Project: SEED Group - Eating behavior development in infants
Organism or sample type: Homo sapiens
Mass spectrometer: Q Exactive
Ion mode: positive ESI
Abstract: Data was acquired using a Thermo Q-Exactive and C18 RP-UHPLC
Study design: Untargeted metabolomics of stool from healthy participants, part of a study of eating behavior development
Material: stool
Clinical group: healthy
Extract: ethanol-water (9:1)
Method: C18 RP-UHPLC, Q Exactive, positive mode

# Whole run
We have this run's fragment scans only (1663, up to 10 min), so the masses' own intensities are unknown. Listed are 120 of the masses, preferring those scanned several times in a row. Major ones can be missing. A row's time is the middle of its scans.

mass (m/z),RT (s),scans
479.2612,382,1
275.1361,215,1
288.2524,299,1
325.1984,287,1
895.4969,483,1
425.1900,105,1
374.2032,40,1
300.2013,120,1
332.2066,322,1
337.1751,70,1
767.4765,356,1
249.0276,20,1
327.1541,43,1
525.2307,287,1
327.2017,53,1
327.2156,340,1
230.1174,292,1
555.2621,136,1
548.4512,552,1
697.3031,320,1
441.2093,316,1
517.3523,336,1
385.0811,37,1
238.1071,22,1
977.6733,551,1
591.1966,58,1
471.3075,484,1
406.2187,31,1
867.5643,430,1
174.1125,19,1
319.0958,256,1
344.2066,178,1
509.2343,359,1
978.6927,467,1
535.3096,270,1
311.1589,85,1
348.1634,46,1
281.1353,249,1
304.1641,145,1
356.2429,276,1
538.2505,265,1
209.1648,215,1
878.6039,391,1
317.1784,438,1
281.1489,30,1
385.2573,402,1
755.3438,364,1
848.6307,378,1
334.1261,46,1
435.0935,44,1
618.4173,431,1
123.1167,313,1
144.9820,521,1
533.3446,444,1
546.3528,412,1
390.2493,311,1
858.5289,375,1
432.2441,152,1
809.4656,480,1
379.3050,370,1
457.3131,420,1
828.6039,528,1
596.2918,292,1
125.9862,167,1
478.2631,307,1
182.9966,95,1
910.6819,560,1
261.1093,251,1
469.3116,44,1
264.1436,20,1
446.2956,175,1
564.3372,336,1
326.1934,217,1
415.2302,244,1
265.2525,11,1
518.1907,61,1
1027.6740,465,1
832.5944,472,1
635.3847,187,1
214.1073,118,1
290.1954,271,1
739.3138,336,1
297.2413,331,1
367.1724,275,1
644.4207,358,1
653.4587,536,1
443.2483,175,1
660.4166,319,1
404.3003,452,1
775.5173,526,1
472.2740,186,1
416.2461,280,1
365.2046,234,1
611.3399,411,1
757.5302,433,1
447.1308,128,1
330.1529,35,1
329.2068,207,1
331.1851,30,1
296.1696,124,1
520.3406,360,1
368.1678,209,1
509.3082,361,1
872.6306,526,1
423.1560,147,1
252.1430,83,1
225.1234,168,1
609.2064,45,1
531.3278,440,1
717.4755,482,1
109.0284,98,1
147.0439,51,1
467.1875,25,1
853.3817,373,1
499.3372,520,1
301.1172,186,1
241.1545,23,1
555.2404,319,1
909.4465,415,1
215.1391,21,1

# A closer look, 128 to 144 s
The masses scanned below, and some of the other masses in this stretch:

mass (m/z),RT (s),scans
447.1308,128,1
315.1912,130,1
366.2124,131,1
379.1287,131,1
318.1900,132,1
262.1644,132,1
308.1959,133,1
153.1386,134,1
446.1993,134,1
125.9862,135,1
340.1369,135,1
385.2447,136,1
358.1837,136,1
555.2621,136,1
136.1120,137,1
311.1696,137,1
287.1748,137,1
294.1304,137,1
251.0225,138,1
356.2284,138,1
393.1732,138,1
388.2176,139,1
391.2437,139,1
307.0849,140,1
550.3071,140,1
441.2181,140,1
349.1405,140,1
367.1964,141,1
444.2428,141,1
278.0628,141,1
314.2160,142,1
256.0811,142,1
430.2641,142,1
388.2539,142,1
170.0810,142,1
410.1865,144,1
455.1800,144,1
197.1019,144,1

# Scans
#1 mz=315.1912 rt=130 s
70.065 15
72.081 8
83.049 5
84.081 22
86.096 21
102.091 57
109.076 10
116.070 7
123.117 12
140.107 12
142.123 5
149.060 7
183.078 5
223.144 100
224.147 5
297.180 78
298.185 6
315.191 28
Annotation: Tentative composition C15H27N2O5+.
Peaks:
- 70.065 C4H8N+
- 72.081 C4H10N+
- 83.049 C5H7O+
- 84.081 C5H10N+
- 86.096 C5H12N+
- 102.091 C5H12NO+
- 109.076 C6H9N2+
- 116.070 C5H10NO2+
- 123.117 C9H15+
- 140.107 C8H14NO+
- 142.123 C8H16NO+
- 149.060 C9H9O2+
- 223.144 C12H19N2O2+ (C3H8O3 lost)
- 297.180 C15H25N2O4+ (H2O lost)
- 315.191 C15H27N2O5+ precursor

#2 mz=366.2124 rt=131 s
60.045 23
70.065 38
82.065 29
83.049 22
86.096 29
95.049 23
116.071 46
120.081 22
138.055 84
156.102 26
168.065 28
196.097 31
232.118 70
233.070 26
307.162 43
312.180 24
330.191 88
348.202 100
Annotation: Ion C17H28N5O4+, likely [M+H]+ of C17H27N5O4; structure open. This scan alone may not settle the call.
Chance of each structure for C17H27N5O4 [M+H]+:
- CCC(C)C(NC(=O)C(N)Cc1cnc[nH]1)C(=O)N1CCCC1C(=O)O (0.11)
- CC(C)CC(NC(=O)C(N)Cc1cnc[nH]1)C(=O)N1CCCC1C(=O)O (0.10)
- other (0.79)
Peaks:
- 60.045 C2H6NO+
- 70.065 C4H8N+
- 82.065 C5H8N+
- 83.049 C5H7O+
- 86.096 C5H12N+
- 95.049 C6H7O+
- 116.071 C5H10NO2+
- 120.081 C8H10N+
- 138.055 C7H8NO2+
- 156.102 C8H14NO2+
- 168.065 C8H10NO3+
- 196.097 C10H14NO3+
- 312.180 C14H24N4O4+•
- 330.191 C17H24N5O2+ (2 H2O lost)
- 348.202 C17H26N5O3+ (H2O lost)

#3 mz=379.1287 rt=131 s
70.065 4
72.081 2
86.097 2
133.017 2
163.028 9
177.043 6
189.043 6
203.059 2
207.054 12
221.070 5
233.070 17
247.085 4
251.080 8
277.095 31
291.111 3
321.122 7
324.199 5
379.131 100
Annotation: Reads as metal adduct ion.

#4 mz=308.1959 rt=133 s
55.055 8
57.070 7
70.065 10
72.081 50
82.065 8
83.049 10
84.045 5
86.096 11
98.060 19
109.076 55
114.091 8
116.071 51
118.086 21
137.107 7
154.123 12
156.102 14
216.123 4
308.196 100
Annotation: Ion C16H26N3O3+, likely [M+H]+ of C16H25N3O3; structure open.
Peaks:
- 55.055 C4H7+
- 57.070 C4H9+
- 70.065 C4H8N+
- 72.081 C4H10N+
- 82.065 C5H8N+
- 83.049 C5H7O+
- 84.045 C4H6NO+
- 86.096 C5H12N+
- 98.060 C5H8NO+
- 109.076 C6H9N2+
- 114.091 C6H12NO+
- 116.071 C5H10NO2+
- 118.086 C5H12NO2+
- 137.107 C8H13N2+
- 154.123 C9H16NO+
- 156.102 C8H14NO2+
- 308.196 C16H26N3O3+ precursor

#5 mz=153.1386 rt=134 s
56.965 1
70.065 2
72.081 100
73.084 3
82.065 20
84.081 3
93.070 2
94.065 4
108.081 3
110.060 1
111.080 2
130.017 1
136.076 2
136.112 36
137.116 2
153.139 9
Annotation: The ion is C9H17N2+.
Peaks:
- 72.081 C4H10N+ (C5H7N lost)
- 82.065 C5H8N+ (C4H9N lost)
- 136.112 C9H14N+ (NH3 lost)
- 153.139 C9H17N2+ precursor

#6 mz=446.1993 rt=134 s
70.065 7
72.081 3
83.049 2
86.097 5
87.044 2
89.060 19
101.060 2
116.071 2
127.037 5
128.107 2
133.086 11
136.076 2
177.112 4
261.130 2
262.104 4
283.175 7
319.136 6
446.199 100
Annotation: Formula candidates: C18H33NNaO10+, score 0.09. Fragments with one fitting formula: 136.076 C8H10NO+, 128.107 C7H14NO+, 116.071 C5H10NO2+, 101.060 C5H9O2+, 89.060 C4H9O2+, 87.044 C4H7O2+, 86.097 C5H12N+, 83.049 C5H7O+, 72.081 C4H10N+, 70.065 C4H8N+.

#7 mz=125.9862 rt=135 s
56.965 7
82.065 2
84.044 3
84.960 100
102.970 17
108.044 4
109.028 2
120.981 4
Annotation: Likely calcium adduct ion: CaC3H4NO2+.

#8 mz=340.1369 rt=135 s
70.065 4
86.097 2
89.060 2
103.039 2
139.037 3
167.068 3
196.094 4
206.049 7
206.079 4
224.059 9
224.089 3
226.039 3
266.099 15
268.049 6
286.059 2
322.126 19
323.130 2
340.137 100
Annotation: Ion C14H23NNaO7+, likely [M+Na]+ of C14H23NO7; structure open.
Peaks:
- 70.065 C4H8N+
- 86.097 C5H12N+
- 89.060 C4H9O2+
- 103.039 C4H7O3+
- 139.037 C5H8NaO3+
- 167.068 C7H12NaO3+
- 196.094 C8H15NNaO3+
- 206.079 C9H13NNaO3+
- 224.089 C9H15NNaO4+
- 266.099 C11H17NNaO5+ (C3H6O2 lost)
- 322.126 C14H21NNaO6+ (H2O lost)
- 340.137 C14H23NNaO7+ precursor

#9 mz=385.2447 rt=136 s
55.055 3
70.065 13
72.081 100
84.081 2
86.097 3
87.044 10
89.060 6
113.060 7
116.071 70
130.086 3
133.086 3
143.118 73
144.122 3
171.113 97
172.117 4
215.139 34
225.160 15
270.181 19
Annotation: Ion C18H33N4O5+, likely [M+H]+ of C18H32N4O5; structure open.
Peaks:
- 70.065 C4H8N+
- 72.081 C4H10N+
- 87.044 C4H7O2+
- 113.060 C6H9O2+
- 116.071 C5H10NO2+
- 143.118 C7H15N2O+
- 171.113 C8H15N2O2+
- 215.139 C10H19N2O3+
- 225.160 C12H21N2O2+
- 270.181 C13H24N3O3+

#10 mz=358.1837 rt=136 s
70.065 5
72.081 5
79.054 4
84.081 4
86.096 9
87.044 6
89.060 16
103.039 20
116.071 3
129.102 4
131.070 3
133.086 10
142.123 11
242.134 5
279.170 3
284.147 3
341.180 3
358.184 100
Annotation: Formula candidates: C15H29NNaO7+, score 0.32. Fragments with one fitting formula: 142.123 C8H16NO+, 131.070 C6H11O3+, 129.102 C6H13N2O+, 116.071 C5H10NO2+, 103.039 C4H7O3+, 89.060 C4H9O2+, 87.044 C4H7O2+, 86.096 C5H12N+, 84.081 C5H10N+, 79.054 C6H7+, 72.081 C4H10N+, 70.065 C4H8N+.

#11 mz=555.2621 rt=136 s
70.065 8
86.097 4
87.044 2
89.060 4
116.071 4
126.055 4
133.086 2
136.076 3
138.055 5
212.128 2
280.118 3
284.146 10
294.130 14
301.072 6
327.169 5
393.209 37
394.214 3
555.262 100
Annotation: Precursor loses C6H10O5 to 393.209. Fragments with one fitting formula: 138.055 C7H8NO2+, 126.055 C6H8NO2+, 116.071 C5H10NO2+, 89.060 C4H9O2+, 87.044 C4H7O2+, 86.097 C5H12N+, 70.065 C4H8N+.

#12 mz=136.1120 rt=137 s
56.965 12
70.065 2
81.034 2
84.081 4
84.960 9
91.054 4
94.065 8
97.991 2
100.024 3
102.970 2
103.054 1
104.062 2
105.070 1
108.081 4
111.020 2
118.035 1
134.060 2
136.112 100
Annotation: Tentative composition C9H14N+.

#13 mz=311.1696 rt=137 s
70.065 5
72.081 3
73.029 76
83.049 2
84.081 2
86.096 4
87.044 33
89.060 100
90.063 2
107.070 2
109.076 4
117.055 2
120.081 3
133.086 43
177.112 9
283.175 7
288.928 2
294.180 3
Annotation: Tentatively O=COCCOCCOCCOCCOCCOCCO (C13H26O8, [M+H]+).
Chance of each structure for C13H26O8 [M+H]+:
- O=COCCOCCOCCOCCOCCOCCO (0.53)
- O=C(O)CCOCCOCCOCCOCCOCCO (0.05)
- other (0.42)
Peaks:
- 73.029 C3H5O2+
- 87.044 C4H7O2+
- 89.060 C4H9O2+
- 177.112 C8H17O4+
- 283.175 C12H27O7+ (CO lost)

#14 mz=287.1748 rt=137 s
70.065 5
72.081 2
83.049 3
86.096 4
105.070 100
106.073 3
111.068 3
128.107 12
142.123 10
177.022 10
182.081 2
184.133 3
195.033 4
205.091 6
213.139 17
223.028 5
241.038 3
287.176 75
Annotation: Tentative composition C17H23N2O2+.
Peaks:
- 70.065 C4H8N+
- 105.070 C8H9+
- 128.107 C7H14NO+
- 142.123 C8H16NO+
- 213.139 C14H17N2+ (C3H6O2 lost)
- 287.176 C17H23N2O2+ precursor

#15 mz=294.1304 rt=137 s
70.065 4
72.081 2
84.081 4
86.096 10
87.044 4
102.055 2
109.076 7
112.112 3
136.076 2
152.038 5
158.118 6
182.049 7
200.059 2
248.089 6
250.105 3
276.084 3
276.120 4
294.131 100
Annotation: Precursor loses H2O to 276.120, C2H6O to 248.089. Fragments with one fitting formula: 158.118 C8H16NO2+, 136.076 C8H10NO+, 112.112 C7H14N+, 102.055 C4H8NO2+, 87.044 C4H7O2+, 86.096 C5H12N+, 84.081 C5H10N+, 72.081 C4H10N+, 70.065 C4H8N+.

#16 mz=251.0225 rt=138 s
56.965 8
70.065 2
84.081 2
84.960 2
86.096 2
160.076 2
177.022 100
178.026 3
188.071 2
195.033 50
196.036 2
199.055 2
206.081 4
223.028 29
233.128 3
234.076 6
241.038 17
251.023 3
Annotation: Likely calcium adduct ion: CaC10H11O5+.

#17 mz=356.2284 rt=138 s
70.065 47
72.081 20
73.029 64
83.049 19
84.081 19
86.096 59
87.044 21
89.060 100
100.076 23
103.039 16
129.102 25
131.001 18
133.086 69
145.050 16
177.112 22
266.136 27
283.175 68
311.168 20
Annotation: Formula candidates: C15H34NO8+, score 0.12. Fragments with one fitting formula: 103.039 C4H7O3+, 100.076 C5H10NO+, 89.060 C4H9O2+, 87.044 C4H7O2+, 86.096 C5H12N+, 84.081 C5H10N+, 83.049 C5H7O+, 73.029 C3H5O2+, 72.081 C4H10N+, 70.065 C4H8N+.

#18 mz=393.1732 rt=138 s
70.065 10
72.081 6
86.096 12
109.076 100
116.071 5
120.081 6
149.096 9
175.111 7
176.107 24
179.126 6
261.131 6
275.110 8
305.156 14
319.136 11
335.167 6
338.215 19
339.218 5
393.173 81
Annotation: Fragments with one fitting formula: 149.096 C10H13O+, 120.081 C8H10N+, 116.071 C5H10NO2+, 109.076 C6H9N2+, 86.096 C5H12N+, 72.081 C4H10N+, 70.065 C4H8N+.

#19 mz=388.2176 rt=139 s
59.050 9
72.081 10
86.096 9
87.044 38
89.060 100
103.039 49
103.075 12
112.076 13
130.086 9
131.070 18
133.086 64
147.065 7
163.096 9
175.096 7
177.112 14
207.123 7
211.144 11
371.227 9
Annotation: Tentative composition C15H34NO10+.
Chance of each structure for C15H30O10 [M+NH4]+:
- O=C(O)OCCOCCOCCOCCOCCOCCOCCO (0.11)
- other (0.89)
Peaks:
- 59.050 C3H7O+
- 87.044 C4H7O2+
- 89.060 C4H9O2+
- 103.039 C4H7O3+
- 103.075 C5H11O2+
- 131.070 C6H11O3+
- 147.065 C6H11O4+
- 163.096 C7H15O4+
- 175.096 C8H15O4+
- 177.112 C8H17O4+
- 207.123 C9H19O5+

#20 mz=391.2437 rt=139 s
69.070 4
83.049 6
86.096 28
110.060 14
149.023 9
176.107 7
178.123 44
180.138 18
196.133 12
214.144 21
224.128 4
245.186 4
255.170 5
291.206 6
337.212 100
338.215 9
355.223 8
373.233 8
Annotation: Ion C18H35N2O7+, likely [M+H]+ of C18H34N2O7; structure open.
Peaks:
- 83.049 C5H7O+
- 86.096 C5H12N+
- 110.060 C6H8NO+
- 149.023 C8H5O3+
- 176.107 C11H14NO+
- 178.123 C11H16NO+
- 180.138 C11H18NO+
- 196.133 C11H18NO2+
- 214.144 C11H20NO3+
- 245.186 C12H25N2O3+
- 255.170 C13H23N2O3+
- 291.206 C17H27N2O2+
- 337.212 C18H29N2O4+ (3 H2O lost)
- 355.223 C18H31N2O5+ (2 H2O lost)
- 373.233 C18H33N2O6+ (H2O lost)

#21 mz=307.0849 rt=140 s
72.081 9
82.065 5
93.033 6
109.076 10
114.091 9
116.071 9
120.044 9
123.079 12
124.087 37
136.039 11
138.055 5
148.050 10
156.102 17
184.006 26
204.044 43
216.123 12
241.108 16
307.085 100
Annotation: Tentatively Cc1cc(C)nc(NS(=O)(=O)c2ccc(NC=O)cc2)n1 (C13H14N4O3S, [M+H]+).
Chance of each structure for C13H14N4O3S [M+H]+:
- Cc1cc(C)nc(NS(=O)(=O)c2ccc(NC=O)cc2)n1 (0.70)
- other (0.30)
Peaks:
- 72.081 C4H10N+
- 82.065 C5H8N+
- 93.033 C6H5O+
- 109.076 C6H9N2+
- 116.071 C5H10NO2+
- 120.044 C7H6NO+
- 123.079 C6H9N3+•
- 124.087 C6H10N3+
- 136.039 C7H6NO2+
- 138.055 C7H8NO2+
- 148.050 C7H6N3O+
- 184.006 C7H6NO3S+
- 204.044 C6H10N3O3S+
- 241.108 C13H13N4O+ (H2O2S lost)
- 307.085 C13H15N4O3S+ precursor

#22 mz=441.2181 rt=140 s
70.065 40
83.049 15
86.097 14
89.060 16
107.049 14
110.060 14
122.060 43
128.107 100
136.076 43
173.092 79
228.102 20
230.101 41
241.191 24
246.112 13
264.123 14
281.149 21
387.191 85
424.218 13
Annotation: Fragments with one fitting formula: 173.092 C7H13N2O3+, 136.076 C8H10NO+, 128.107 C7H14NO+, 122.060 C7H8NO+, 110.060 C6H8NO+, 107.049 C7H7O+, 89.060 C4H9O2+, 86.097 C5H12N+, 83.049 C5H7O+, 70.065 C4H8N+.

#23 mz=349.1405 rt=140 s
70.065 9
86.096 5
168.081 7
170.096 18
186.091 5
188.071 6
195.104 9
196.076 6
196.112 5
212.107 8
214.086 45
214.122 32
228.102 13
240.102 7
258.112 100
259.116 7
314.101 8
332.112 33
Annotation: Likely calcium adduct ion: CaC13H27NO7+.

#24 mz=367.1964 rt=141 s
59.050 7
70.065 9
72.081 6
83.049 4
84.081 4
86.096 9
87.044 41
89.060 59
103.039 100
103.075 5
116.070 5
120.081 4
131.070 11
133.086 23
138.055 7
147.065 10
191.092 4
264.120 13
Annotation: Ion C16H31O9+, likely [M+H]+ of C16H30O9; structure open.
Chance of each structure for C16H30O9 [M+H]+:
- O=C1COCCOCCOCCOCCOCCOCCOCCO1 (in silico) (0.17)
- other (0.83)
Peaks:
- 59.050 C3H7O+
- 87.044 C4H7O2+
- 89.060 C4H9O2+
- 103.039 C4H7O3+
- 103.075 C5H11O2+
- 131.070 C6H11O3+
- 147.065 C6H11O4+

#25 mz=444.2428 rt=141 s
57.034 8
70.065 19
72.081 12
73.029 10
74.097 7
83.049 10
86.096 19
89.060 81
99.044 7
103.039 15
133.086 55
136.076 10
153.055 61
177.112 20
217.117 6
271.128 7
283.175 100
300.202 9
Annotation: Tentative composition C18H38NO11+.
Chance of each structure for C18H34O11 [M+NH4]+:
- O=C(O)CCOCCOCCOCCOCCOCCOCCOCCC(=O)O (0.30)
- other (0.70)
Peaks:
- 57.034 C3H5O+
- 73.029 C3H5O2+
- 83.049 C5H7O+
- 89.060 C4H9O2+
- 99.044 C5H7O2+
- 103.039 C4H7O3+
- 153.055 C8H9O3+
- 177.112 C8H17O4+
- 283.175 C12H27O7+

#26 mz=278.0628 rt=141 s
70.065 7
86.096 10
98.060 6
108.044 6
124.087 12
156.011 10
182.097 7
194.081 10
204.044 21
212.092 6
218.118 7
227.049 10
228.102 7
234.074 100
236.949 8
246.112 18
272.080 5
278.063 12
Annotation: Ion C11H13NNaO6+, likely [M+Na]+ of C11H13NO6; structure open. Another ion of the same compound would help confirm this.
Peaks:
- 70.065 C4H8N+
- 98.060 C5H8NO+
- 108.044 C6H6NO+
- 194.081 C10H12NO3+ (CHNaO3 lost)
- 234.074 C10H13NNaO4+ (CO2 lost)
- 278.063 C11H13NNaO6+ precursor

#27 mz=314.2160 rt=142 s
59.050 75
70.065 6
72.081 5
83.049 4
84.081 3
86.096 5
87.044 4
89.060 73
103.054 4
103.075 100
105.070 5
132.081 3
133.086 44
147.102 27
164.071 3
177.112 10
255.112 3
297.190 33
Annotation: Likely hexaethylene glycol monomethyl ether, COCCOCCOCCOCCOCCOCCO (C13H28O7, [M+NH4]+). Class: Organooxygen compounds.
Chance of each structure for C13H28O7 [M+NH4]+:
- hexaethylene glycol monomethyl ether, COCCOCCOCCOCCOCCOCCO (0.78)
- other (0.22)
Peaks:
- 59.050 C3H7O+
- 83.049 C5H7O+
- 89.060 C4H9O2+
- 103.075 C5H11O2+ (*CCOCCOC)
- 105.070 C8H9+
- 147.102 C7H15O3+ (*CCOCCOCCOC)
- 297.190 C13H29O7+ (NH3 lost)

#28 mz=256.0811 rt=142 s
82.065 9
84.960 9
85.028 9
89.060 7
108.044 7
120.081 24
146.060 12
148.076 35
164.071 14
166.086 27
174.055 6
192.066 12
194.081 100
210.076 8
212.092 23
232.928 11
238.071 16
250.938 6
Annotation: Appears at about the same time as scan 26, and together they fit one molecule, C11H13NO6, as [M+Na]+ there and [M+H]+ here. That would make the ion C11H14NO6+.
Chance of each structure for C11H13NO6 [M+H]+:
- O=Cc1ccc(CO)n1C(CCC(=O)O)C(=O)O (in silico) (0.15)
- 1,2-bis(2-carboxyethenyl)pyrrolidine-2-carboxylic acid, O=C(O)C=CN1CCCC1(C=CC(=O)O)C(=O)O (0.06)
- 3-[2-formyl-5-(hydroxymethyl)pyrrol-1-yl]pentanedioic acid, O=Cc1ccc(CO)n1C(CC(=O)O)CC(=O)O (0.06)
- Cc1ncc(CC(C(=O)O)C(=O)O)c(CO)c1O (0.05)
- other (0.68)
Peaks:
- 82.065 C5H8N+
- 85.028 C4H5O2+
- 89.060 C4H9O2+
- 108.044 C6H6NO+
- 120.081 C8H10N+
- 146.060 C9H8NO+
- 148.076 C9H10NO+
- 164.071 C9H10NO2+ (C2H4O4 lost)
- 166.086 C9H12NO2+ (C2H2O4 lost)
- 174.055 C10H8NO2+
- 192.066 C10H10NO3+ (CH2O2 + H2O lost)
- 194.081 C10H12NO3+ (CH2O3 lost)
- 210.076 C10H12NO4+ (CH2O2 lost)
- 212.092 C10H14NO4+ (CO2 lost)
- 238.071 C11H12NO5+ (H2O lost)

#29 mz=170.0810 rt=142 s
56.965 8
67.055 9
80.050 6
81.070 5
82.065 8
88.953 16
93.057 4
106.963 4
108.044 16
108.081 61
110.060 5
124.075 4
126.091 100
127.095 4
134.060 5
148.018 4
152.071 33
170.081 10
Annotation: Ion C8H12NO3+, likely [M+H]+ of C8H11NO3; structure open.
Peaks:
- 67.055 C5H7+
- 80.050 C5H6N+ (C3H6O3 lost)
- 81.070 C6H9+ (C2H3NO3 lost)
- 82.065 C5H8N+ (C3H4O3 lost)
- 108.044 C6H6NO+ (C2H6O2 lost)
- 108.081 C7H10N+ (CH2O3 lost)
- 110.060 C6H8NO+ (C2H4O2 lost)
- 126.091 C7H12NO+ (CO2 lost)
- 134.060 C8H8NO+ (2 H2O lost)
- 152.071 C8H10NO2+ (H2O lost)
- 170.081 C8H12NO3+ precursor

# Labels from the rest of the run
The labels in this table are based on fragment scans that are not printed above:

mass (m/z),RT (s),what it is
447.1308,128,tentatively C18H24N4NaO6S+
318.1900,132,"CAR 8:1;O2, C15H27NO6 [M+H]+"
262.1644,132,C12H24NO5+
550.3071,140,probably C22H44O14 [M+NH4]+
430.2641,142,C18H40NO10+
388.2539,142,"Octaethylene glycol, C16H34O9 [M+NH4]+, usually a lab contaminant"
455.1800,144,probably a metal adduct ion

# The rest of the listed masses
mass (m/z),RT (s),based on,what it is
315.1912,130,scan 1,tentatively C15H27N2O5+
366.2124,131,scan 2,probably C17H27N5O4 [M+H]+
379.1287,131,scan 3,probably a metal adduct ion
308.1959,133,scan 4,probably C16H25N3O3 [M+H]+
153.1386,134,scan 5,C9H17N2+
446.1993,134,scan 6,unknown
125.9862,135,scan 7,probably a calcium adduct ion
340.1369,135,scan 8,probably C14H23NO7 [M+Na]+
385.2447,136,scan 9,probably C18H32N4O5 [M+H]+
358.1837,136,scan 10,unknown
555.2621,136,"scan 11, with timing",probably [M+Na]+ of the molecule that gives 550.3071 (C22H44O14)
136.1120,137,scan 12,tentatively C9H14N+
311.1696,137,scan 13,"tentatively O=COCCOCCOCCOCCOCCOCCO, C13H26O8 [M+H]+, usually a lab contaminant"
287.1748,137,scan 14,tentatively C17H23N2O2+
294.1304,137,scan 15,unknown
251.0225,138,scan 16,probably a calcium adduct ion
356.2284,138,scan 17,unknown
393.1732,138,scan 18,unknown
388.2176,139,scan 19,tentatively C15H34NO10+
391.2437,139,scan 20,probably C18H34N2O7 [M+H]+
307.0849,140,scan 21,"tentatively Cc1cc(C)nc(NS(=O)(=O)c2ccc(NC=O)cc2)n1, C13H14N4O3S [M+H]+"
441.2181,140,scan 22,unknown
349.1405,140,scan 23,probably a calcium adduct ion
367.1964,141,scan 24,probably C16H30O9 [M+H]+
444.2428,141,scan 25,"tentatively C18H38NO11+, in a PEG-type series, so probably a contaminant"
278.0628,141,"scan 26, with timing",probably [M+Na]+ of the molecule that gives 256.0811 (C11H13NO6)
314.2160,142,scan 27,"likely hexaethylene glycol monomethyl ether, C13H28O7 [M+NH4]+, usually a lab contaminant"
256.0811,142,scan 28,probably C11H13NO6 [M+H]+
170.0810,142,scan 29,probably C8H11NO3 [M+H]+
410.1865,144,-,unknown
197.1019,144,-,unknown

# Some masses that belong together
- At 140 s, 2 masses probably come from one molecule, C22H44O14: 550.3071 [M+NH4]+ and 555.2621 [M+Na]+.
- At 142 s, 2 masses probably come from one molecule, C11H13NO6: 256.0811 [M+H]+ and 278.0628 [M+Na]+.